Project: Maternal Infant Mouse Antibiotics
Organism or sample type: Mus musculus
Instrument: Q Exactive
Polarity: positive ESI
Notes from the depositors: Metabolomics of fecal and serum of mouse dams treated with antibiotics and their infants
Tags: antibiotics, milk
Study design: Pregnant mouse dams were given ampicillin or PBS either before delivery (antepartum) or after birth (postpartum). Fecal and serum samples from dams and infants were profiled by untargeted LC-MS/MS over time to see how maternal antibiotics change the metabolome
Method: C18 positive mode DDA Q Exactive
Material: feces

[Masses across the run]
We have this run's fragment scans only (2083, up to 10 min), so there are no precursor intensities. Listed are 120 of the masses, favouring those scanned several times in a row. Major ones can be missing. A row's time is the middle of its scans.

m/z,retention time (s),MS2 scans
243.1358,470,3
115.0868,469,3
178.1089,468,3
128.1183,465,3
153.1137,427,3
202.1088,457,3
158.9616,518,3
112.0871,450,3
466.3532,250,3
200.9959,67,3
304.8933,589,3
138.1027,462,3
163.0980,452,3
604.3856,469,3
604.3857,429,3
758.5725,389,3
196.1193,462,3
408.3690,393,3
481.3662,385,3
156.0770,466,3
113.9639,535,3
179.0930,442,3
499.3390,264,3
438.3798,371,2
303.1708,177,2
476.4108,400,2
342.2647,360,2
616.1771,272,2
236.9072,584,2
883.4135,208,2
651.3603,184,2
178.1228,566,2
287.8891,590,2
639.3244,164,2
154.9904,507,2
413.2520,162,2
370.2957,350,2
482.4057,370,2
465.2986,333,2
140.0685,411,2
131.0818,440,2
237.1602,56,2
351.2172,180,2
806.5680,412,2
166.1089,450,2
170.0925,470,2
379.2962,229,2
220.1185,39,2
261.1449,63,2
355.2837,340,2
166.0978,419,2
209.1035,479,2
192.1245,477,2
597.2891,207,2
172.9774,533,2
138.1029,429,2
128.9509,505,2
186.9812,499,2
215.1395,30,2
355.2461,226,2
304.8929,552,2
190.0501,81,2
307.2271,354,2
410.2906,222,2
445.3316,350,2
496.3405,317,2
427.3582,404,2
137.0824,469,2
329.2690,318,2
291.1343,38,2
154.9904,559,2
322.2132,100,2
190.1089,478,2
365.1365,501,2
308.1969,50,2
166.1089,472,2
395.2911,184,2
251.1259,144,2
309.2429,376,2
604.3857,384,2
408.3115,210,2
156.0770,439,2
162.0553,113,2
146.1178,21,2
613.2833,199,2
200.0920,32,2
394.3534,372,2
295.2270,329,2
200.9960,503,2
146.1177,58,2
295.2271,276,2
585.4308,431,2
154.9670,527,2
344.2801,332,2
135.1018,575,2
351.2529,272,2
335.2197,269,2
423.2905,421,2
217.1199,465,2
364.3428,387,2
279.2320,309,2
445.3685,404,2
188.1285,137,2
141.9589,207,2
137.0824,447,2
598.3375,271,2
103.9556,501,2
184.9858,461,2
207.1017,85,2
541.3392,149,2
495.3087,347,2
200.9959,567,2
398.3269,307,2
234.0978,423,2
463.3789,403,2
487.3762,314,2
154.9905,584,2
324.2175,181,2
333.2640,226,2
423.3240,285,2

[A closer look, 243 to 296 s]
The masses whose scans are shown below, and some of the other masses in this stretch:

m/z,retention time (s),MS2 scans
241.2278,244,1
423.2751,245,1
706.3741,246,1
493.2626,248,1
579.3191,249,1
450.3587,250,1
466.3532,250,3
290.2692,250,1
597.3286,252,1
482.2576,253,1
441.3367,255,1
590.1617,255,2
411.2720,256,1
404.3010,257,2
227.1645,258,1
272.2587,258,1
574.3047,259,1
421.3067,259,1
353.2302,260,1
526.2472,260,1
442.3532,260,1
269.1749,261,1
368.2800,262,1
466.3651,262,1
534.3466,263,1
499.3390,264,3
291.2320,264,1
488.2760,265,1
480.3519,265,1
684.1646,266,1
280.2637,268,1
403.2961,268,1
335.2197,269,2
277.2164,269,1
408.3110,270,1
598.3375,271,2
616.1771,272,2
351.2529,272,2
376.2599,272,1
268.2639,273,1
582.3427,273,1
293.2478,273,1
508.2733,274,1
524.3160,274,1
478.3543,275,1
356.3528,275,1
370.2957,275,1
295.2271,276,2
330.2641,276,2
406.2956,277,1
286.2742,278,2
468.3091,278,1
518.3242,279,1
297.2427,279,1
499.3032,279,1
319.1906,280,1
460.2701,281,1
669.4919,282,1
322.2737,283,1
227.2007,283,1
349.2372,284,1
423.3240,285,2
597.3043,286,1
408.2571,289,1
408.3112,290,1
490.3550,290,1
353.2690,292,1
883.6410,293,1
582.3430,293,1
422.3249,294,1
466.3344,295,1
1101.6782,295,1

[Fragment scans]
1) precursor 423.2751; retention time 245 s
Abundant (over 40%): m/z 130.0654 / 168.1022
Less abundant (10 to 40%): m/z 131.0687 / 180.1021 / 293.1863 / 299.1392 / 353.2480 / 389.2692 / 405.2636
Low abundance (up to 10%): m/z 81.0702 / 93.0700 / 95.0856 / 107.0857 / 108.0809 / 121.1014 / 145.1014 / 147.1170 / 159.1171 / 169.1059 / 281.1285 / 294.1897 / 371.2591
Precursor loses H2O to 405.2636. Ion formula C24H39O6+; adduct and structure open. This scan alone may not settle the call. Much of the strong signal is not assigned to this ion.

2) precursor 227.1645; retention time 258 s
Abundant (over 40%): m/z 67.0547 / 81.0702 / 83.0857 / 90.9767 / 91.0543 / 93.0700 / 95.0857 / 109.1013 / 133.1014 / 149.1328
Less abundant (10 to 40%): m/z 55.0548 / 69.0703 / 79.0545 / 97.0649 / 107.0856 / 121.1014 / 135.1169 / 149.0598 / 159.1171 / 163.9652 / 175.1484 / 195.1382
Ion formula C13H23O3+; adduct and structure open. Estimated probability 1.00.

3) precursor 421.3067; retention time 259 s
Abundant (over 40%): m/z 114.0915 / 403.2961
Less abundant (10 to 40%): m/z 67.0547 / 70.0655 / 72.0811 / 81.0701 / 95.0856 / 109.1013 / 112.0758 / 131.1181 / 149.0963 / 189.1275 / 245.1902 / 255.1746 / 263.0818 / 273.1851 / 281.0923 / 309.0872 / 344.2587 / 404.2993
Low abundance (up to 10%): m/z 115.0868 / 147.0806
Assigned ions: 403.2961 C24H39N2O3+, 131.1181 C6H15N2O+, 114.0915 C6H12NO+. C24H41N2O4+; most likely C24H40N2O4 as [M+H]+. No structure assigned. Estimated probability 0.80.

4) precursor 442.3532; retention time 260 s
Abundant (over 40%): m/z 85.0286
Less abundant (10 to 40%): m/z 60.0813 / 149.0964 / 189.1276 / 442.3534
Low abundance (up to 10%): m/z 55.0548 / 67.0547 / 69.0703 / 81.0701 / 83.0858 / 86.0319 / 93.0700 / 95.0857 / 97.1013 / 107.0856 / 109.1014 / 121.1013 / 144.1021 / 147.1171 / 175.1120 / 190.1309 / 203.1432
Fragments: 189.1276 C13H17O+, 149.0964 C10H13O+, 95.0857 C7H11+, 85.0286 C4H5O2+, 69.0703 C5H9+, 60.0813 C3H10N+. acylcarnitine; CAR 18:1;O; C25H47NO5; [M+H]+.

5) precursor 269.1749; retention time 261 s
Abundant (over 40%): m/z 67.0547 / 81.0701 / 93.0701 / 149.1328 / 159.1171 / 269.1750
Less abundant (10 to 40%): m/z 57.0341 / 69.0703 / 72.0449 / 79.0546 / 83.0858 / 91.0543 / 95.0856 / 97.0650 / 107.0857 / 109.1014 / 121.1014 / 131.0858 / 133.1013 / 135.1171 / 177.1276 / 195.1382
Peaks explained: 177.1276 C12H17O+, 159.1171 C12H15+, 149.1328 C11H17+, 93.0701 C7H9+, 81.0701 C6H9+, 67.0547 C5H7+. Ion formula C15H25O4+; adduct and structure open. Estimated probability 1.00.

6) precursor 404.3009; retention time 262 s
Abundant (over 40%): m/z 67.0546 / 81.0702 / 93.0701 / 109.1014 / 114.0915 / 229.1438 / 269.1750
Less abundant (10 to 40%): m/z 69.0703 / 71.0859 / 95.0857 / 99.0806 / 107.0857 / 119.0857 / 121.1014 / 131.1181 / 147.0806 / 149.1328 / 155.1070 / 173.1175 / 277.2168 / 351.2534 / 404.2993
Fragments: 229.1438 C12H21O4+, 109.1014 C8H13+, 67.0546 C5H7+. Ion formula C21H42NO6+; adduct and structure open. Estimated probability 0.99.

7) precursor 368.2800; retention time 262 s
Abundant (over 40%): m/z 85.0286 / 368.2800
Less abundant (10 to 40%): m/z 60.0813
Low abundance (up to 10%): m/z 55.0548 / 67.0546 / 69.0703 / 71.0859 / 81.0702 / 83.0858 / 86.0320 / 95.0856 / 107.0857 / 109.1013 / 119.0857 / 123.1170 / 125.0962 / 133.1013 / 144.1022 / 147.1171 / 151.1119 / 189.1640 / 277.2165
Peaks explained: 85.0286 C4H5O2+, 60.0813 C3H10N+. acylcarnitine; CAR 14:2; C21H37NO4; [M+H]+.

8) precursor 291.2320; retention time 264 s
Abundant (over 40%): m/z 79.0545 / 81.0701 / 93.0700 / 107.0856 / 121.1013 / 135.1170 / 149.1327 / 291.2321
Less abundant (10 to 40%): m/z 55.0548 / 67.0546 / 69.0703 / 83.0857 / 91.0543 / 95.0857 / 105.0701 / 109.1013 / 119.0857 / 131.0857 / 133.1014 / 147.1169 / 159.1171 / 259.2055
Assigned ions: 135.1170 C10H15+, 107.0856 C8H11+, 93.0700 C7H9+. Ion formula C19H31O2+; adduct and structure open. Estimated probability 1.00.

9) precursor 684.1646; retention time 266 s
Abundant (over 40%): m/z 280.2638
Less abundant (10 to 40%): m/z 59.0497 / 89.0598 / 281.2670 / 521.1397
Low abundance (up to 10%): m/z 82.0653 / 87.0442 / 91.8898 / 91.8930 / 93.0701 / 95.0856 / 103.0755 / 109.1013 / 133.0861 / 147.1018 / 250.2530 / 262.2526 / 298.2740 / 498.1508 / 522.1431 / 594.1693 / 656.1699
By mass alone: 133.0861 C6H13O3+, 95.0856 C7H11+, 89.0598 C4H9O2+, 87.0442 C4H7O2+, 59.0497 C3H7O+. Candidate ion formulas, none certain: C22H38NO21S+, score 0.29.

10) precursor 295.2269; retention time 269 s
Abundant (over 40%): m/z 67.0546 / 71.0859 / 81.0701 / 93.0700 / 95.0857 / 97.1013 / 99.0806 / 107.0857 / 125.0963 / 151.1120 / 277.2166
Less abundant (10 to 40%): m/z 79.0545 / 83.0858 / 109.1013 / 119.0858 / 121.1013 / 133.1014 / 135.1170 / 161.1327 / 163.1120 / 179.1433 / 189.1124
Fragment formulas: 277.2166 C18H29O2+, 151.1120 C10H15O+, 99.0806 C6H11O+, 81.0701 C6H9+, 71.0859 C5H11+, 67.0546 C5H7+. Ion formula C18H31O3+; adduct and structure open. Estimated probability 1.00.

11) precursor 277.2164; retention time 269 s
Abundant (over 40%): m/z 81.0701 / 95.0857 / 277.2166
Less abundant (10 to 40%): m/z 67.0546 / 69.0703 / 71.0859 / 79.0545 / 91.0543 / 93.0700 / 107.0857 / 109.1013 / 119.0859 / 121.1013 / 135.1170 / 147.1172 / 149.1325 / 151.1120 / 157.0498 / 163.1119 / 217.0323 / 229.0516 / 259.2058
Peaks explained: 135.1170 C10H15+, 95.0857 C7H11+, 81.0701 C6H9+, 67.0546 C5H7+. Ion formula C18H29O2+; adduct and structure open. Estimated probability 1.00.

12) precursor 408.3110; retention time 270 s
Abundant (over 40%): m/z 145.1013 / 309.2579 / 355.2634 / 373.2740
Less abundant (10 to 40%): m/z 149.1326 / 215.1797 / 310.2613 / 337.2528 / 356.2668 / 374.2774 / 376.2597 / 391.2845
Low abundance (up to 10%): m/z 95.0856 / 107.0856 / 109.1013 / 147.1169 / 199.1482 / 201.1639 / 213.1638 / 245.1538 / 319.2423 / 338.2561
Assigned product ions: 373.2740 C24H37O3+, 355.2634 C24H35O2+, 309.2579 C23H33+, 145.1013 C11H13+. Level 3: C24H38O4 | [M+NH4]+ | 12-Ketolithocholic acid or isomer | CC(CCC(=O)O)C1CCC2C3CCC4CC(O)CCC4(C)C3CC(=O)C12C

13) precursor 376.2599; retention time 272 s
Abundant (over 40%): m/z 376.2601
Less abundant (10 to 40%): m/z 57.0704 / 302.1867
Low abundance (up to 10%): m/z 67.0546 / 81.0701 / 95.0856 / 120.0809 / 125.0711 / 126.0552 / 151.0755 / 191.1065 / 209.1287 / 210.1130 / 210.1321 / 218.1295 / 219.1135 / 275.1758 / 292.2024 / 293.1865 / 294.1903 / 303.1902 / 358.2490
Assigned product ions: 302.1867 C17H24N3O2+, 293.1865 C16H25N2O3+, 209.1287 C11H17N2O2+, 57.0704 C4H9+. Ion formula C21H34N3O3+; adduct and structure open. Estimated probability 0.93.

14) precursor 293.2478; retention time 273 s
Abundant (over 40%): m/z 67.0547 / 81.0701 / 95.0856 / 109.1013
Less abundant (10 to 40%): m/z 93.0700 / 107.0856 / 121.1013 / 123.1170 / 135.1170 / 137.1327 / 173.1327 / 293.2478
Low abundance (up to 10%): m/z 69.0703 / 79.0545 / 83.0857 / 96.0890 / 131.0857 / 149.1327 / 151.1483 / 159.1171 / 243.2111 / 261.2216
Assigned ions: 95.0856 C7H11+, 81.0701 C6H9+, 67.0547 C5H7+. Ion formula C19H33O2+; adduct and structure open. Estimated probability 1.00.

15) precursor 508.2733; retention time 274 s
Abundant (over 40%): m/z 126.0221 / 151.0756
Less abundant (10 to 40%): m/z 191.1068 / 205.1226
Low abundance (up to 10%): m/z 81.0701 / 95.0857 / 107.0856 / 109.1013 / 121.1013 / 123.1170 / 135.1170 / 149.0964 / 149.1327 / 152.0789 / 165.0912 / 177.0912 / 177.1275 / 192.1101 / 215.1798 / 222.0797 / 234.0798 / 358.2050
Assigned product ions: 191.1068 C12H15O2+, 151.0756 C9H11O2+, 126.0221 C2H8NO3S+. C27H42NO6S+; most likely C27H41NO6S as [M+H]+. No structure assigned. Estimated probability 0.91.
Chance of each structure for C27H41NO6S [M+H]+:
- CC(=CCCC1(C)CCc2cc(O)c(C)c(C)c2O1)CCC=C(C)CCC(=O)NCCS(=O)(=O)O (in silico) (0.21)
- not listed (0.79)

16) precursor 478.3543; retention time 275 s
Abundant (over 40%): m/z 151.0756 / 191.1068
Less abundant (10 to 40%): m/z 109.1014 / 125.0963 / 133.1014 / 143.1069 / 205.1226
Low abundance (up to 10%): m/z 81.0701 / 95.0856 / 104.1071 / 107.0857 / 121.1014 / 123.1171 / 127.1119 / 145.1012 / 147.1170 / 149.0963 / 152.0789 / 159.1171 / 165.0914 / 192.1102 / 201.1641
Fragment formulas: 191.1068 C12H15O2+, 151.0756 C9H11O2+. C28H48NO5+; most likely C28H44O5 as [M+NH4]+. No structure assigned. Estimated probability 0.99. Likely class: Prenol lipids.

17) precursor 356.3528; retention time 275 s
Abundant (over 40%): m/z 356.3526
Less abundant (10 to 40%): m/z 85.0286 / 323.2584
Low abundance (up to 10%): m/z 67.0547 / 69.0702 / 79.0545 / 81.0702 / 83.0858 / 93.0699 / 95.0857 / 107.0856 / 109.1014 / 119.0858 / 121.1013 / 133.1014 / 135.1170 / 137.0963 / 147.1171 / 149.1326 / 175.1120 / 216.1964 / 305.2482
Assigned product ions: 95.0857 C7H11+, 85.0286 C4H5O2+. C22H46NO2+; most likely C22H46NO2 as [M]+. No structure assigned. Estimated probability 0.72. Likely class: Fatty Acyls.

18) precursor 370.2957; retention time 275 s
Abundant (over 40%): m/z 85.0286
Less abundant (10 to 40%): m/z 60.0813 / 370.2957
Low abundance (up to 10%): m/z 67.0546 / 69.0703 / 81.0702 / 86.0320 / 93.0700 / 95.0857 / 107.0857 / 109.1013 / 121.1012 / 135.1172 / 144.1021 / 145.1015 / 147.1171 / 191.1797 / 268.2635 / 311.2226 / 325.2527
Peaks explained: 311.2226 C18H31O4+, 147.1171 C11H15+, 85.0286 C4H5O2+, 60.0813 C3H10N+. Fragments are those of a acylcarnitine. Mass fits CAR 14:1, C21H39NO4, as [M+H]+.

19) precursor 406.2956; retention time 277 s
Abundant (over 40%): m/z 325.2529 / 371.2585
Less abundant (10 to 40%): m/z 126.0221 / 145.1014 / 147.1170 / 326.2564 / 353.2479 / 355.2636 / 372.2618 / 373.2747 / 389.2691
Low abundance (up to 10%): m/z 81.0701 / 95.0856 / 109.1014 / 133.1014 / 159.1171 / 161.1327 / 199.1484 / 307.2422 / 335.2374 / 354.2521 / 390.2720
Fragments: 371.2585 C24H35O3+, 353.2479 C24H33O2+, 325.2529 C23H33O+, 147.1170 C11H15+. C24H40NO4+; most likely C24H36O4 as [M+NH4]+. No structure assigned. Estimated probability 0.98.
Chance of each structure for C24H36O4 [M+NH4]+:
- 3,12-Diketocholanic acid, CC(CCC(=O)O)C1CCC2C3CCC4CC(=O)CCC4(C)C3CC(=O)C12C (0.45)
- 3,7-Diketocholanic acid, CC(CCC(=O)O)C1CCC2C3C(=O)CC4CC(=O)CCC4(C)C3CCC12C (0.07)
- not listed (0.48)

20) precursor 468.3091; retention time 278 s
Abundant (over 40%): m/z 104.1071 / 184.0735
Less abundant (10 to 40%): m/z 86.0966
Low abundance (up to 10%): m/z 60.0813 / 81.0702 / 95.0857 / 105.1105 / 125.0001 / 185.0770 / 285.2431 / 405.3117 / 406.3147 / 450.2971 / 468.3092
Fragments: 184.0735 C5H15NO4P+, 125.0001 C2H6O4P+, 104.1071 C5H14NO+, 86.0966 C5H12N+. lysophosphatidylcholine; LPC 14:0; C22H46NO7P; [M+H]+. The spectrum gives chain length, not branching or attachment site.

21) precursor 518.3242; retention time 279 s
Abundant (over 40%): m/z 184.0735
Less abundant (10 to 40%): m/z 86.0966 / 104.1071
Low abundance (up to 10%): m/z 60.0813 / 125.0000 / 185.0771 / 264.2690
Fragments: 184.0735 C5H15NO4P+, 104.1071 C5H14NO+. Lipid: LPC 18:3 (C26H48NO7P, [M+H]+).

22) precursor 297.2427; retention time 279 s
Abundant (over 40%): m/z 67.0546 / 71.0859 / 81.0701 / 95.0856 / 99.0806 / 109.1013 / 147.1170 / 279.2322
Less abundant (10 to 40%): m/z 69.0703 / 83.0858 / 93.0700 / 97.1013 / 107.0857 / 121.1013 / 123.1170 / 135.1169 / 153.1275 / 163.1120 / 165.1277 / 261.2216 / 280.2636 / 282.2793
Fragment formulas: 279.2322 C18H31O2+, 71.0859 C5H11+. Ion formula C18H33O3+; adduct and structure open. Estimated probability 1.00.

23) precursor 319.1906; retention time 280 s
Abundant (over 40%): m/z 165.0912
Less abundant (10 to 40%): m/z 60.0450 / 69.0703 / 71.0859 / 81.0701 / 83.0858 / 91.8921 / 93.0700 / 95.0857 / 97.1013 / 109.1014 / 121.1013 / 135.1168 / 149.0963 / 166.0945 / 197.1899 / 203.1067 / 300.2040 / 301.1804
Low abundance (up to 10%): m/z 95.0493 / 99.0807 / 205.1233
C19H27O4+; most likely C19H26O4 as [M+H]+. No structure assigned. Estimated probability 0.92.
Chance of each structure for C19H26O4 [M+H]+:
- CC(=CCCC1(C)CCc2c(C)c(O)c(C)c(C)c2O1)C(=O)O (in silico) (0.12)
- CCOC(=O)C=CCCC1(C)CCc2cc(O)c(C)c(C)c2O1 (0.06)
- Cc1c(C)c2c(c(C)c1O)CCC(C)(C(=O)OC1CCCC1)O2 (0.05)
- COC(=O)C=CCC1(C)CCc2c(C)c(OC)c(C)c(C)c2O1 (0.04)
- not listed (0.73)

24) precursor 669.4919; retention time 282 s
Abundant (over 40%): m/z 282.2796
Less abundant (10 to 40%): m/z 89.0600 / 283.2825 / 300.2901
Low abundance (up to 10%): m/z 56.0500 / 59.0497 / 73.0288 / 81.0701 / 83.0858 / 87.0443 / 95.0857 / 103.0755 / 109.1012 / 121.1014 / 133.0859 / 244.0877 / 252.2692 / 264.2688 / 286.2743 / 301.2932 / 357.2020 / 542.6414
Ion formula C36H70NaO9+; adduct and structure open. This ion alone may not settle the call. Much of the strong signal is not assigned to this ion.

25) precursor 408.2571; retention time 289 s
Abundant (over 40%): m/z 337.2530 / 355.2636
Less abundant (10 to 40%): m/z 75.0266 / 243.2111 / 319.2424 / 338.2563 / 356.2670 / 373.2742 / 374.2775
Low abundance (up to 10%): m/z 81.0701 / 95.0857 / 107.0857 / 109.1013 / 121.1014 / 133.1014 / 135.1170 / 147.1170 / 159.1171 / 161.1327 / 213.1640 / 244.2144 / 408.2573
By mass alone: 161.1327 C12H17+, 159.1171 C12H15+, 147.1170 C11H15+, 135.1170 C10H15+, 107.0857 C8H11+.

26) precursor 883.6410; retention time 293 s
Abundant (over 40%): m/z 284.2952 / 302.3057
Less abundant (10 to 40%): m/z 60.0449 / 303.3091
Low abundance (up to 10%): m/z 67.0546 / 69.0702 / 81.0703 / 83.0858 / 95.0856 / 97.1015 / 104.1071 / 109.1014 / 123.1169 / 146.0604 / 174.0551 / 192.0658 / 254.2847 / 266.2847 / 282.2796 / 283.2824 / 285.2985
By mass alone: 95.0856 C7H11+, 60.0449 C2H6NO+.

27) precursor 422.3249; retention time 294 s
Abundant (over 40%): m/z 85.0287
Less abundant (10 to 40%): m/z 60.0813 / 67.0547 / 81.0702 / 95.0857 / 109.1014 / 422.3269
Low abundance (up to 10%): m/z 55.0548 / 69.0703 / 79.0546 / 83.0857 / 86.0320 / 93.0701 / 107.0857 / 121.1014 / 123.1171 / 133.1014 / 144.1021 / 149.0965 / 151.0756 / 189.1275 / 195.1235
A weak lead: CAR 16:0, C23H45NO4, [M+Na]+. This ion alone may not settle the call. Estimated probability 0.54.

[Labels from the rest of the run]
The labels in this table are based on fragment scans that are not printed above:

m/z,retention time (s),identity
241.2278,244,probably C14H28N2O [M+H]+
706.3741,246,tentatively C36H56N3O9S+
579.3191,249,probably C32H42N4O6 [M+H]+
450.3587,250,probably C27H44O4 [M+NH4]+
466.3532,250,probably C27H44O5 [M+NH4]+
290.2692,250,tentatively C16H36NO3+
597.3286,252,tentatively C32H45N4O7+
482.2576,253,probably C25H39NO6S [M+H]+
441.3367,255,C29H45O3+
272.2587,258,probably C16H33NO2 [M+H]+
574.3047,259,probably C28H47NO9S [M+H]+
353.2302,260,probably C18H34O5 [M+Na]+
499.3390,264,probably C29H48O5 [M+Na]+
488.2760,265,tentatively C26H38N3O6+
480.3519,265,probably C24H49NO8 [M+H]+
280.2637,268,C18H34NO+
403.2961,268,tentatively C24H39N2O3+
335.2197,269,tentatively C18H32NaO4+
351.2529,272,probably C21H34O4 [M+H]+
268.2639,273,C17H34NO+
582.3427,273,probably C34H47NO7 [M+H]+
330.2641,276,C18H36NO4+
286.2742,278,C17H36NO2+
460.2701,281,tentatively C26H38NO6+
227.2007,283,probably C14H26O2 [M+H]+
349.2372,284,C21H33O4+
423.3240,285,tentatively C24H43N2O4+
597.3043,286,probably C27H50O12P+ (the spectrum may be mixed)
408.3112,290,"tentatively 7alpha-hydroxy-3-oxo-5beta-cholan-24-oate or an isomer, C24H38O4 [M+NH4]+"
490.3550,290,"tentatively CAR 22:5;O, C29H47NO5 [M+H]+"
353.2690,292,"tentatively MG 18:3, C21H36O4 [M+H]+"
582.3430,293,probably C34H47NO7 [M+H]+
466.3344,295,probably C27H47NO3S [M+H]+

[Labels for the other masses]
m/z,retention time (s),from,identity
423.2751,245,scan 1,probably C24H39O6+ (the spectrum may be mixed)
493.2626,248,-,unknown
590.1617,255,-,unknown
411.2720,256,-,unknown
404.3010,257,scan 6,C21H42NO6+
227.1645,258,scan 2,C13H23O3+
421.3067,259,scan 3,probably C24H40N2O4 [M+H]+
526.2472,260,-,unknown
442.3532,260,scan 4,"CAR 18:1;O, C25H47NO5 [M+H]+"
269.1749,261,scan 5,C15H25O4+
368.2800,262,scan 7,"CAR 14:2, C21H37NO4 [M+H]+"
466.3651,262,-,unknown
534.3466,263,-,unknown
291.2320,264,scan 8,C19H31O2+
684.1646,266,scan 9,unknown
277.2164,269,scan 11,C18H29O2+
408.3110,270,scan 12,"tentatively 12-Ketolithocholic acid or an isomer, C24H38O4 [M+NH4]+"
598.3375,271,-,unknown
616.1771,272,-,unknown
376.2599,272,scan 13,C21H34N3O3+
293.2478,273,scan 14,C19H33O2+
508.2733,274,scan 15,probably C27H41NO6S [M+H]+
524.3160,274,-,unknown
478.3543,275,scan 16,probably C28H44O5 [M+NH4]+
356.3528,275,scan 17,probably C22H46NO2 [M]+
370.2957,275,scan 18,"CAR 14:1, C21H39NO4 [M+H]+"
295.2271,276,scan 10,C18H31O3+
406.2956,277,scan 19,probably C24H36O4 [M+NH4]+
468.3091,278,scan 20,"LPC 14:0, C22H46NO7P [M+H]+"
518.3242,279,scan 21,"LPC 18:3, C26H48NO7P [M+H]+"
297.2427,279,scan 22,C18H33O3+
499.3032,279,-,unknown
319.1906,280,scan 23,probably C19H26O4 [M+H]+
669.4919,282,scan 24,probably C36H70NaO9+ (the spectrum may be mixed)
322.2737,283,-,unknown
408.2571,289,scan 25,unknown
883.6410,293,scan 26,unknown
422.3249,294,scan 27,"tentatively CAR 16:0, C23H45NO4 [M+Na]+"
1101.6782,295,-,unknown